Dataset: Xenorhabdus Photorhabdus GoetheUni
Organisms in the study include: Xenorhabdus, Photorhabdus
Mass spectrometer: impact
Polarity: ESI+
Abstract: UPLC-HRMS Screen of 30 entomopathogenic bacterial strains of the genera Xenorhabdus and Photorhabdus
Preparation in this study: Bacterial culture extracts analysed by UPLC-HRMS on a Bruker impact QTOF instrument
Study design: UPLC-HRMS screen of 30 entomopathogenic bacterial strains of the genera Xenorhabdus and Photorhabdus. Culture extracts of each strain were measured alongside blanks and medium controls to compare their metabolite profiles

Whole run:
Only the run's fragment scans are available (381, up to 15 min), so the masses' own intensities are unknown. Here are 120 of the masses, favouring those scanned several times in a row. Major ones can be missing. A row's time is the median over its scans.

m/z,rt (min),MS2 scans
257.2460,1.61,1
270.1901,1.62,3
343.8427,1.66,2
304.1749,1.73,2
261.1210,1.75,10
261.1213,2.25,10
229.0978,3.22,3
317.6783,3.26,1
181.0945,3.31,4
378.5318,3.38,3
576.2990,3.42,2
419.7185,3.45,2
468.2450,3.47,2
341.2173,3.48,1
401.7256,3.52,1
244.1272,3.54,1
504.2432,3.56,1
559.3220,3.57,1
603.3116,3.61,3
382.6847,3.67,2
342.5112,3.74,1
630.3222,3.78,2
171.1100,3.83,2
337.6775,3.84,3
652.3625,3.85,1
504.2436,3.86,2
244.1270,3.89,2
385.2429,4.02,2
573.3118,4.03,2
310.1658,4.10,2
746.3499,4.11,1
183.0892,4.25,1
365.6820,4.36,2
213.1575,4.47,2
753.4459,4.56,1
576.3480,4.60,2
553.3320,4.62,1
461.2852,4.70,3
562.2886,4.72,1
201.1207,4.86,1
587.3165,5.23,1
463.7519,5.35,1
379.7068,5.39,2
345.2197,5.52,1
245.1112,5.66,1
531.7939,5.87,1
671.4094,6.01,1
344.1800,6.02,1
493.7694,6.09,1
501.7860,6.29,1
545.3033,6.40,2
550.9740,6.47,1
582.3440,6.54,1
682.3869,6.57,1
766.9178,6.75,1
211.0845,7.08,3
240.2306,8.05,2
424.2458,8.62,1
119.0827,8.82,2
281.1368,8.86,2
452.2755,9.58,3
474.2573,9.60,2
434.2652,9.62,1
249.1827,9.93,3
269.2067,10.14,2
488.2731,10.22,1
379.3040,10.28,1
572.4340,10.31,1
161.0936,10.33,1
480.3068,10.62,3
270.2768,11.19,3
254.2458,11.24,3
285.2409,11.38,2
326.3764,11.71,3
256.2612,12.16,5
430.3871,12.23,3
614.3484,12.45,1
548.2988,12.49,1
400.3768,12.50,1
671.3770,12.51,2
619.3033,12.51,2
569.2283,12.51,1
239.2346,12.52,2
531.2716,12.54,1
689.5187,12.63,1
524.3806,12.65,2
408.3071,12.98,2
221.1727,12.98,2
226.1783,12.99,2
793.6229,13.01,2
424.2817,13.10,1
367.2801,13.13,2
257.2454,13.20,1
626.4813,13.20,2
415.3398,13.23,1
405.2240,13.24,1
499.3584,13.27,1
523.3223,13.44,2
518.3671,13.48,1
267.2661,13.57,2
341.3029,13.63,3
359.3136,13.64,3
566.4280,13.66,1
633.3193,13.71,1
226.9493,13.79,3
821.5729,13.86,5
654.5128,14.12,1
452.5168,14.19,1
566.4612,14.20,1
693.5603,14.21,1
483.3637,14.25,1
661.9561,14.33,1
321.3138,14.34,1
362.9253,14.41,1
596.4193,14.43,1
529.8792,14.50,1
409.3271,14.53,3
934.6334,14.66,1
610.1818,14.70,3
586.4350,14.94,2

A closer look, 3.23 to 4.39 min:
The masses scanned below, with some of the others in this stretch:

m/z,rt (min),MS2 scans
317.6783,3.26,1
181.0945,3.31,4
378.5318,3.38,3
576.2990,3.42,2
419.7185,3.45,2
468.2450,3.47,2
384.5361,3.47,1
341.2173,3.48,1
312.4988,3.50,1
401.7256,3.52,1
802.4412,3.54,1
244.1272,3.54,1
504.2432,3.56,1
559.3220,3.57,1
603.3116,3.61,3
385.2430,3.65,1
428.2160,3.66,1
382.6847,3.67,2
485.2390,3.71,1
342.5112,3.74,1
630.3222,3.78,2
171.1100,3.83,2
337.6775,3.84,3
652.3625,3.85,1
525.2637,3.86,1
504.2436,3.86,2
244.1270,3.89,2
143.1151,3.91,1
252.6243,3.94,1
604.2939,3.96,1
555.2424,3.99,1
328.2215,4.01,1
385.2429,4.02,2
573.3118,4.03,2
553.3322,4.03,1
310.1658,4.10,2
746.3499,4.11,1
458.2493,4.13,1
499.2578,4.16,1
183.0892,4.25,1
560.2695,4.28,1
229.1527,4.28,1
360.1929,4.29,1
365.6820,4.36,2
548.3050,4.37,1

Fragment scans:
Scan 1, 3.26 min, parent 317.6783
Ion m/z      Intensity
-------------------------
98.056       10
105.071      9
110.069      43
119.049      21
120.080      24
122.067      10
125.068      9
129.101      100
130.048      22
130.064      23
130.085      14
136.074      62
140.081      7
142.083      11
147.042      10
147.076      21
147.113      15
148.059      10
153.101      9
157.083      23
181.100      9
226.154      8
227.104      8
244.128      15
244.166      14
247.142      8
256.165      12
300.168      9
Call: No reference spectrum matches. No confident formula.

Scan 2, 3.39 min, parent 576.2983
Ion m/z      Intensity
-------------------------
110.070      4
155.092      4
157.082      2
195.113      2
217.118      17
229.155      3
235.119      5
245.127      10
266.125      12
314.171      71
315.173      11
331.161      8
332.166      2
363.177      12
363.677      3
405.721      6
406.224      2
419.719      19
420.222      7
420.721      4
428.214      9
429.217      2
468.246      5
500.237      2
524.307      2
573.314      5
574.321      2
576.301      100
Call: C28H42N5O8+; most likely C28H41N5O8 as [M+H]+. No structure assigned. A better scan would help confirm this. Estimated probability 0.70.
Peak assignments:
  576.301 precursor
  363.177 C20H27O6+
  155.092 C6H11N4O+
  110.070 C5H8N3+

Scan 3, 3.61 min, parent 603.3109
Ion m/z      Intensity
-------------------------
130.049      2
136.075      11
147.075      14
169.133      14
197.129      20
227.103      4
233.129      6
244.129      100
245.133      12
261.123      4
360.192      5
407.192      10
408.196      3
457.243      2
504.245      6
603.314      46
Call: [M+H]+ of C29H42N6O8; probably CC(C)C(N)C(=O)N1CCCC1C(=O)NC(Cc1ccc(O)cc1)C(=O)N1CCCC1C(=O)NC(CCC(N)=O)C(=O)O or a near isomer. Estimated probability 0.78. Likely class: Polypeptides.
Peak assignments:
  603.314 precursor
  504.245 C24H34N5O7+
  169.133 C9H17N2O+
  147.075 C5H11N2O3+
  136.075 C8H10NO+

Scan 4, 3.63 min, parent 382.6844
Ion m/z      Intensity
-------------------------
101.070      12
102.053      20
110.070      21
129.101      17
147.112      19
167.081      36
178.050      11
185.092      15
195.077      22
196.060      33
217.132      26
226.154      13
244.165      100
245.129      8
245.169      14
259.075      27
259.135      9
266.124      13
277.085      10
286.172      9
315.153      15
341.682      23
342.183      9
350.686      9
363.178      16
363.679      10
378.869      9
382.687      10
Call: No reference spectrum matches. No confident formula. By mass alone: 102.053 C4H8NO2+, 101.070 C4H9N2O+.

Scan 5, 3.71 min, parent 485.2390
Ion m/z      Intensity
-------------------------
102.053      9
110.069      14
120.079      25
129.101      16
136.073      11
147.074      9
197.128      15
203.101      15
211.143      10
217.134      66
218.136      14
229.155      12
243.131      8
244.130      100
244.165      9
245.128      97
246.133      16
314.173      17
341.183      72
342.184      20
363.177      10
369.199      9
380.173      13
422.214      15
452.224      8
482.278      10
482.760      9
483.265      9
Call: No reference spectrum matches. No confident formula. By mass alone: 102.053 C4H8NO2+.

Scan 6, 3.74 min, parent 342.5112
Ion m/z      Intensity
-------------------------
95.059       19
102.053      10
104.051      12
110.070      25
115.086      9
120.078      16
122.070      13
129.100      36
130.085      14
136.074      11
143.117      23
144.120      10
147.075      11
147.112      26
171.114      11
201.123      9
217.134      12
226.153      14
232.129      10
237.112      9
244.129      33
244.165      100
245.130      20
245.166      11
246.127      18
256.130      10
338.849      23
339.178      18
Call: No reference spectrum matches. No confident formula. By mass alone: 115.086 C5H11N2O+, 102.053 C4H8NO2+.

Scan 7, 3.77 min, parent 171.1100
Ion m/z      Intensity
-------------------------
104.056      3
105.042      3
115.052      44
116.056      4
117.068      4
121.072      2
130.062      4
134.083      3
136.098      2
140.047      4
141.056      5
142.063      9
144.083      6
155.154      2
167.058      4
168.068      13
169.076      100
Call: Ion formula probably C8H15N2O2+. Some main peaks are unassigned, so the spectrum may be mixed.

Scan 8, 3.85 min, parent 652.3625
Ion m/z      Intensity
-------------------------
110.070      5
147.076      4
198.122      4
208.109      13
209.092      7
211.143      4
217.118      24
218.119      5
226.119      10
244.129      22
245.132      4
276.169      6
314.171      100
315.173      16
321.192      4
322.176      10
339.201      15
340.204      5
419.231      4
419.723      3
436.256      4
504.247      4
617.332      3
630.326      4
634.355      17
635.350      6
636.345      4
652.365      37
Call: C30H50N7O9+; most likely C30H49N7O9 as [M+H]+. No structure assigned. Estimated probability 0.88. Likely class: Polypeptides.
Peak assignments:
  652.365 precursor
  634.355 C30H48N7O8+
  208.109 C15H14N+
  147.076 C5H11N2O3+
  110.070 C5H8N3+
Ranked candidates for C30H49N7O9 [M+H]+:
  CC(C)CC(NC(=O)C1CCCN1C(=O)C(N)CCC(N)=O)C(=O)N1CCCC1C(=O)N1CCCC1C(=O)NC(C(=O)O)C(C)O (in silico): 13%
  not listed: 87%

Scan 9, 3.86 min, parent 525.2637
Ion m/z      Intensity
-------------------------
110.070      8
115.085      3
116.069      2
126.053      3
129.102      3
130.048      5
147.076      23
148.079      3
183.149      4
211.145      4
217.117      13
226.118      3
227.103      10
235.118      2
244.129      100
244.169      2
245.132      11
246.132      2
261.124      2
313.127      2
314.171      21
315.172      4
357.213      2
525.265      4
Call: Ion formula probably C23H37N6O8+. Estimated probability 0.53.
Peak assignments:
  147.076 C5H11N2O3+
  130.048 C5H8NO3+
  110.070 C5H8N3+

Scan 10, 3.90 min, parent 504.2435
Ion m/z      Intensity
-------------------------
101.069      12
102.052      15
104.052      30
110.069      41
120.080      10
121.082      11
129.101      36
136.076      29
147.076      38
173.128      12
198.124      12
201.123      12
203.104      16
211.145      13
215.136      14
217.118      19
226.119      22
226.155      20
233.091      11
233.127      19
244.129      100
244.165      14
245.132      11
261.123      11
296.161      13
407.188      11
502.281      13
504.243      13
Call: C24H34N5O7+; most likely C24H33N5O7 as [M+H]+. No structure assigned. A better scan would help confirm this. Estimated probability 0.82.
Peak assignments:
  504.243 precursor
  407.188 C19H27N4O6+
  296.161 C19H22NO2+
  233.127 C13H17N2O2+
  233.091 C12H13N2O3+
  226.119 C15H16NO+
  215.136 C10H19N2O3+
  211.145 C16H19+
  203.104 C13H15O2+
  201.123 C9H17N2O3+
  173.128 C8H17N2O2+
  147.076 C5H11N2O3+
  136.076 C8H10NO+
  129.101 C6H13N2O+
  120.080 C8H10N+
  110.069 C5H8N3+
  101.069 C4H9N2O+
Ranked candidates for C24H33N5O7 [M+H]+:
  NC(=O)CCC(NC(=O)C1CCCN1C(=O)C(Cc1ccc(O)cc1)NC(=O)C1CCCN1)C(=O)O (in silico): 17%
  not listed: 83%

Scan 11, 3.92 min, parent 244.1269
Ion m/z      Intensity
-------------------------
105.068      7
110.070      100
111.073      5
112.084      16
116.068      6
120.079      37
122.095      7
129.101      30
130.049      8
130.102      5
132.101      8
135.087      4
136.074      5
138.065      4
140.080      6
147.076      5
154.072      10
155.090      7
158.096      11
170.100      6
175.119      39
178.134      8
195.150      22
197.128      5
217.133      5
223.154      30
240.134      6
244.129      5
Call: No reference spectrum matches. Tentative formulas, best first: C10H18N3O4+, score 0.13. Losses from the precursor: C5H8O4 to 112.084. By mass alone: 116.068 C5H10NO2+.

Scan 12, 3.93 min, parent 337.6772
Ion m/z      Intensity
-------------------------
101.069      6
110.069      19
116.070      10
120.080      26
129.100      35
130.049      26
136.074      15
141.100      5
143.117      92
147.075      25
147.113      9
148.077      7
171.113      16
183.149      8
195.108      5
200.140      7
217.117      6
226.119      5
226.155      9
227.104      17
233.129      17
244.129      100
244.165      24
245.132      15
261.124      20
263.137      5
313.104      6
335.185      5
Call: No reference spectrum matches. No confident formula. By mass alone: 116.070 C5H10NO2+, 101.069 C4H9N2O+.

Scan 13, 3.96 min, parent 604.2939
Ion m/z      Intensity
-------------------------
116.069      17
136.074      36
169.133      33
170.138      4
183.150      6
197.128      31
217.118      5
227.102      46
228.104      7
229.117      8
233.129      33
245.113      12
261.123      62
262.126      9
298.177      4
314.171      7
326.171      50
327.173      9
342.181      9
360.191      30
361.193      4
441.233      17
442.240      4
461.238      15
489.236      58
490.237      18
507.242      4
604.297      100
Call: [M+H]+ of C29H41N5O9; probably beta-casochemotide-1, CC(C)C(NC(=O)C1CCCN1C(=O)C(N)Cc1ccc(O)cc1)C(=O)NC(CCC(=O)O)C(=O)N1CCCC1C(=O)O or a near isomer. Estimated probability 0.74. Likely class: Polypeptides.
Peak assignments:
  604.297 precursor
  507.242 C24H35N4O8+
  298.177 C19H24NO2+
  233.129 C18H17+
  229.117 C10H17N2O4+
  217.118 C9H17N2O4+
  169.133 C9H17N2O+
  136.074 C8H10NO+
  116.069 C5H10NO2+

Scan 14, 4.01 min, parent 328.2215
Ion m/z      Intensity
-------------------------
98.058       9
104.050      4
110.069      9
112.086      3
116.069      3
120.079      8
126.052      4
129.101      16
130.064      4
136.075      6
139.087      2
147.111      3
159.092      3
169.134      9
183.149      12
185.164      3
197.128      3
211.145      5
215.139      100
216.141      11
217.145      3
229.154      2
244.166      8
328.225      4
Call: C16H30N3O4+; most likely C16H29N3O4 as [M+H]+. No structure assigned. Estimated probability 0.93.
Peak assignments:
  183.149 C10H19N2O+
  169.134 C9H17N2O+
  136.075 C8H10NO+
  129.101 C6H13N2O+
  120.079 C8H10N+
  110.069 C5H8N3+
  98.058 C5H8NO+
Ranked candidates for C16H29N3O4 [M+H]+:
  Leu-Pro-Val, CC(C)CC(N)C(=O)N1CCCC1C(=O)NC(C(=O)O)C(C)C: 27%
  Ile-Pro-Val, CCC(C)C(N)C(=O)N1CCCC1C(=O)NC(C(=O)O)C(C)C: 23%
  not listed: 50%

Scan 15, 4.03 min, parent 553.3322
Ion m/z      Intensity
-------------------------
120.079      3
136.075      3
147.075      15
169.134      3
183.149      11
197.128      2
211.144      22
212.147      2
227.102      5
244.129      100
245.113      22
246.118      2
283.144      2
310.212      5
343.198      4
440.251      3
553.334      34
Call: [M+H]+ of C26H44N6O7; a weak lead is CC(C)CC(N)C(=O)N1CCCC1C(=O)NC(C(=O)N1CCCC1C(=O)NC(CCC(N)=O)C(=O)O)C(C)C or something close to it. Estimated probability 0.58.
Peak assignments:
  553.334 precursor
  183.149 C10H19N2O+
  147.075 C5H11N2O3+

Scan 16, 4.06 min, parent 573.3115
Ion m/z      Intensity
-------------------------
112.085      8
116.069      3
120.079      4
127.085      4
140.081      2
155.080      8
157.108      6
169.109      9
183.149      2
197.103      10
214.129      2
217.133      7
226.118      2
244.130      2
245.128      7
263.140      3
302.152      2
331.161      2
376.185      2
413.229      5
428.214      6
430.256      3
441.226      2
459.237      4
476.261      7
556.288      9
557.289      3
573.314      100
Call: [M+H]+ of C27H40N8O6; a weak lead is NC(N)=NCCCC(N)C(=O)NCC(=O)N1CCCC1C(=O)NC(Cc1ccccc1)C(=O)N1CCCC1C(=O)O or something close to it. Estimated probability 0.50.
Peak assignments:
  573.314 precursor
  556.288 C27H38N7O6+
  476.261 C22H34N7O5+
  459.237 C21H31N8O4+
  263.140 C19H19O+
  217.133 C13H17N2O+
  214.129 C8H16N5O2+
  183.149 C10H19N2O+
  155.080 C7H11N2O2+
  140.081 C6H10N3O+
  127.085 C6H11N2O+
  120.079 C8H10N+
  116.069 C5H10NO2+
  112.085 C5H10N3+

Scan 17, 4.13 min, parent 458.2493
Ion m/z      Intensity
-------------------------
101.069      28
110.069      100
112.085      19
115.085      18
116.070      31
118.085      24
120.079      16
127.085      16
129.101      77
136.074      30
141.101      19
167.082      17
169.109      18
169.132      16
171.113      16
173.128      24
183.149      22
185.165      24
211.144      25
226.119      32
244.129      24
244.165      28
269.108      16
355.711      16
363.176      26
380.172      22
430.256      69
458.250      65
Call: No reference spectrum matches. No confident formula. By mass alone: 118.085 C5H12NO2+, 116.070 C5H10NO2+, 115.085 C5H11N2O+, 101.069 C4H9N2O+.

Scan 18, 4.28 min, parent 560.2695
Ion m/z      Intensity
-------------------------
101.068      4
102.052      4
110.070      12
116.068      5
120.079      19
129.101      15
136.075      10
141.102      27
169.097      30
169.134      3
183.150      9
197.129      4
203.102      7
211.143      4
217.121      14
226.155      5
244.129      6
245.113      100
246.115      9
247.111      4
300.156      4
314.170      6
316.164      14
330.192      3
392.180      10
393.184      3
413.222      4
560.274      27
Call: Ion formula probably C27H38N5O8+. Estimated probability 0.50.
Peak assignments:
  413.222 C20H33N2O7+
  217.121 C14H17O2+
  211.143 C11H19N2O2+
  169.097 C8H13N2O2+
  141.102 C7H13N2O+
  136.075 C8H10NO+
  129.101 C6H13N2O+
  120.079 C8H10N+
  110.070 C5H8N3+
Ranked candidates for C27H37N5O8 [M+H]+:
  CC(N)C(=O)N1CCCC1C(=O)NC(Cc1ccccc1)C(=O)N1CCCC1C(=O)NC(CCC(=O)O)C(=O)O: 13%
  not listed: 87%

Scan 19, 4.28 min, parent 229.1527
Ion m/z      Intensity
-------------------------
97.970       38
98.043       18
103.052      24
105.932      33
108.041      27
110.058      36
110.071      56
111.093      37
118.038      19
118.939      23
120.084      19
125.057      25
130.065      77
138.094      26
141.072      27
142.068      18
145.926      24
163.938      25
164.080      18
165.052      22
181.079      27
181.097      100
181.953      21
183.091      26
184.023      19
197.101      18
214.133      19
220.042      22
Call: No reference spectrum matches. Tentative formulas, best first: C11H21N2O3+, score 0.12.

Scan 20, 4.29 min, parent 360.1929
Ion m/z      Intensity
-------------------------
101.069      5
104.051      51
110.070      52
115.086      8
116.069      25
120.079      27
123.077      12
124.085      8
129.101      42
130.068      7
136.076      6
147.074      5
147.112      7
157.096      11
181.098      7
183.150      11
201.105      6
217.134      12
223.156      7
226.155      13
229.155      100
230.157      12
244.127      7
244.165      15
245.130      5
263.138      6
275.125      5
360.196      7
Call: Ion formula probably C19H26N3O4+. A better scan would help confirm this. Estimated probability 0.69.
Peak assignments:
  275.125 C16H19O4+
  263.138 C14H19N2O3+
  244.127 C10H18N3O4+
  217.134 C13H17N2O+
  183.150 C10H19N2O+
  181.098 C14H13+
  157.096 C7H13N2O2+
  147.112 C6H15N2O2+
  147.074 C5H11N2O3+
  136.076 C8H10NO+
  129.101 C6H13N2O+
  124.085 C6H10N3+
  120.079 C8H10N+
  116.069 C5H10NO2+
  115.086 C5H11N2O+
  110.070 C5H8N3+
  101.069 C4H9N2O+
Ranked candidates for C19H25N3O4 [M+H]+:
  Phe-Pro-Pro, NC(Cc1ccccc1)C(=O)N1CCCC1C(=O)N1CCCC1C(=O)O: 24%
  Pro-Phe-Pro, O=C(NC(Cc1ccccc1)C(=O)N1CCCC1C(=O)O)C1CCCN1: 12%
  not listed: 64%

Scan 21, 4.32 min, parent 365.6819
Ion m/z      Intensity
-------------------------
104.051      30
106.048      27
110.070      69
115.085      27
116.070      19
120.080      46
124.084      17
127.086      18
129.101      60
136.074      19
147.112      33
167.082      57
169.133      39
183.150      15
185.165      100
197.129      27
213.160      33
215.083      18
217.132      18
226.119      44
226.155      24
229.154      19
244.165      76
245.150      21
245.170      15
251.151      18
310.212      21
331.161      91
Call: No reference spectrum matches. No confident formula. By mass alone: 116.070 C5H10NO2+, 115.085 C5H11N2O+, 106.048 C3H8NO3+.

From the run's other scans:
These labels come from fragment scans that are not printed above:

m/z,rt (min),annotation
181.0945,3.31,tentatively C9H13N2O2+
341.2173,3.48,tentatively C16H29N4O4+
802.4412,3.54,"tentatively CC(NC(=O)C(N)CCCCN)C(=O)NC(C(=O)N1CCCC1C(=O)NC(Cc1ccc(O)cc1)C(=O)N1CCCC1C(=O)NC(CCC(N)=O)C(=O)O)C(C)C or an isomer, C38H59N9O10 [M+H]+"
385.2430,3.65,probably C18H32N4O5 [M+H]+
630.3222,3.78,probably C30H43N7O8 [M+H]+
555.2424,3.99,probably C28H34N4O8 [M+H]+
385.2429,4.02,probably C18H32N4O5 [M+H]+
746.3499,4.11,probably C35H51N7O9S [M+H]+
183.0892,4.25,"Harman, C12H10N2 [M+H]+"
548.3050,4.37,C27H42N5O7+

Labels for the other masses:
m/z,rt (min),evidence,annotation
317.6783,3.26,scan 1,not assigned
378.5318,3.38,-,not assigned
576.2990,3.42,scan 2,probably C28H41N5O8 [M+H]+
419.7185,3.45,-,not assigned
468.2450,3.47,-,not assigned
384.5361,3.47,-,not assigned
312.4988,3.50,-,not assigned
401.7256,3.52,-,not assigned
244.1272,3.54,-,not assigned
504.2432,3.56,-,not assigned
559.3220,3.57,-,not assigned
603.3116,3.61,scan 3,"likely CC(C)C(N)C(=O)N1CCCC1C(=O)NC(Cc1ccc(O)cc1)C(=O)N1CCCC1C(=O)NC(CCC(N)=O)C(=O)O or an isomer, C29H42N6O8 [M+H]+"
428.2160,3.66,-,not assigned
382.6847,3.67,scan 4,not assigned
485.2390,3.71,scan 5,not assigned
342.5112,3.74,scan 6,not assigned
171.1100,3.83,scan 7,tentatively C8H15N2O2+ (the spectrum may be mixed)
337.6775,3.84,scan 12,not assigned
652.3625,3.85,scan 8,probably C30H49N7O9 [M+H]+
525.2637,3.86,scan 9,tentatively C23H37N6O8+
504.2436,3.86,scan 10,probably C24H33N5O7 [M+H]+
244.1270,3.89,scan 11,not assigned
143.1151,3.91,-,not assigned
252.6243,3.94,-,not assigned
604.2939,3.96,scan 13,"likely beta-casochemotide-1 or an isomer, C29H41N5O9 [M+H]+"
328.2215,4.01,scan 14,probably C16H29N3O4 [M+H]+
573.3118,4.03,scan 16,"tentatively NC(N)=NCCCC(N)C(=O)NCC(=O)N1CCCC1C(=O)NC(Cc1ccccc1)C(=O)N1CCCC1C(=O)O or an isomer, C27H40N8O6 [M+H]+"
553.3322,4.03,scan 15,"tentatively CC(C)CC(N)C(=O)N1CCCC1C(=O)NC(C(=O)N1CCCC1C(=O)NC(CCC(N)=O)C(=O)O)C(C)C or an isomer, C26H44N6O7 [M+H]+"
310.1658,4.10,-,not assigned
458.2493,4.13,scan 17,not assigned
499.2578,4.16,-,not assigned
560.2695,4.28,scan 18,tentatively C27H38N5O8+
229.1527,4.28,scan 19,not assigned
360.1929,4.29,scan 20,tentatively C19H26N3O4+
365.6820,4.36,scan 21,not assigned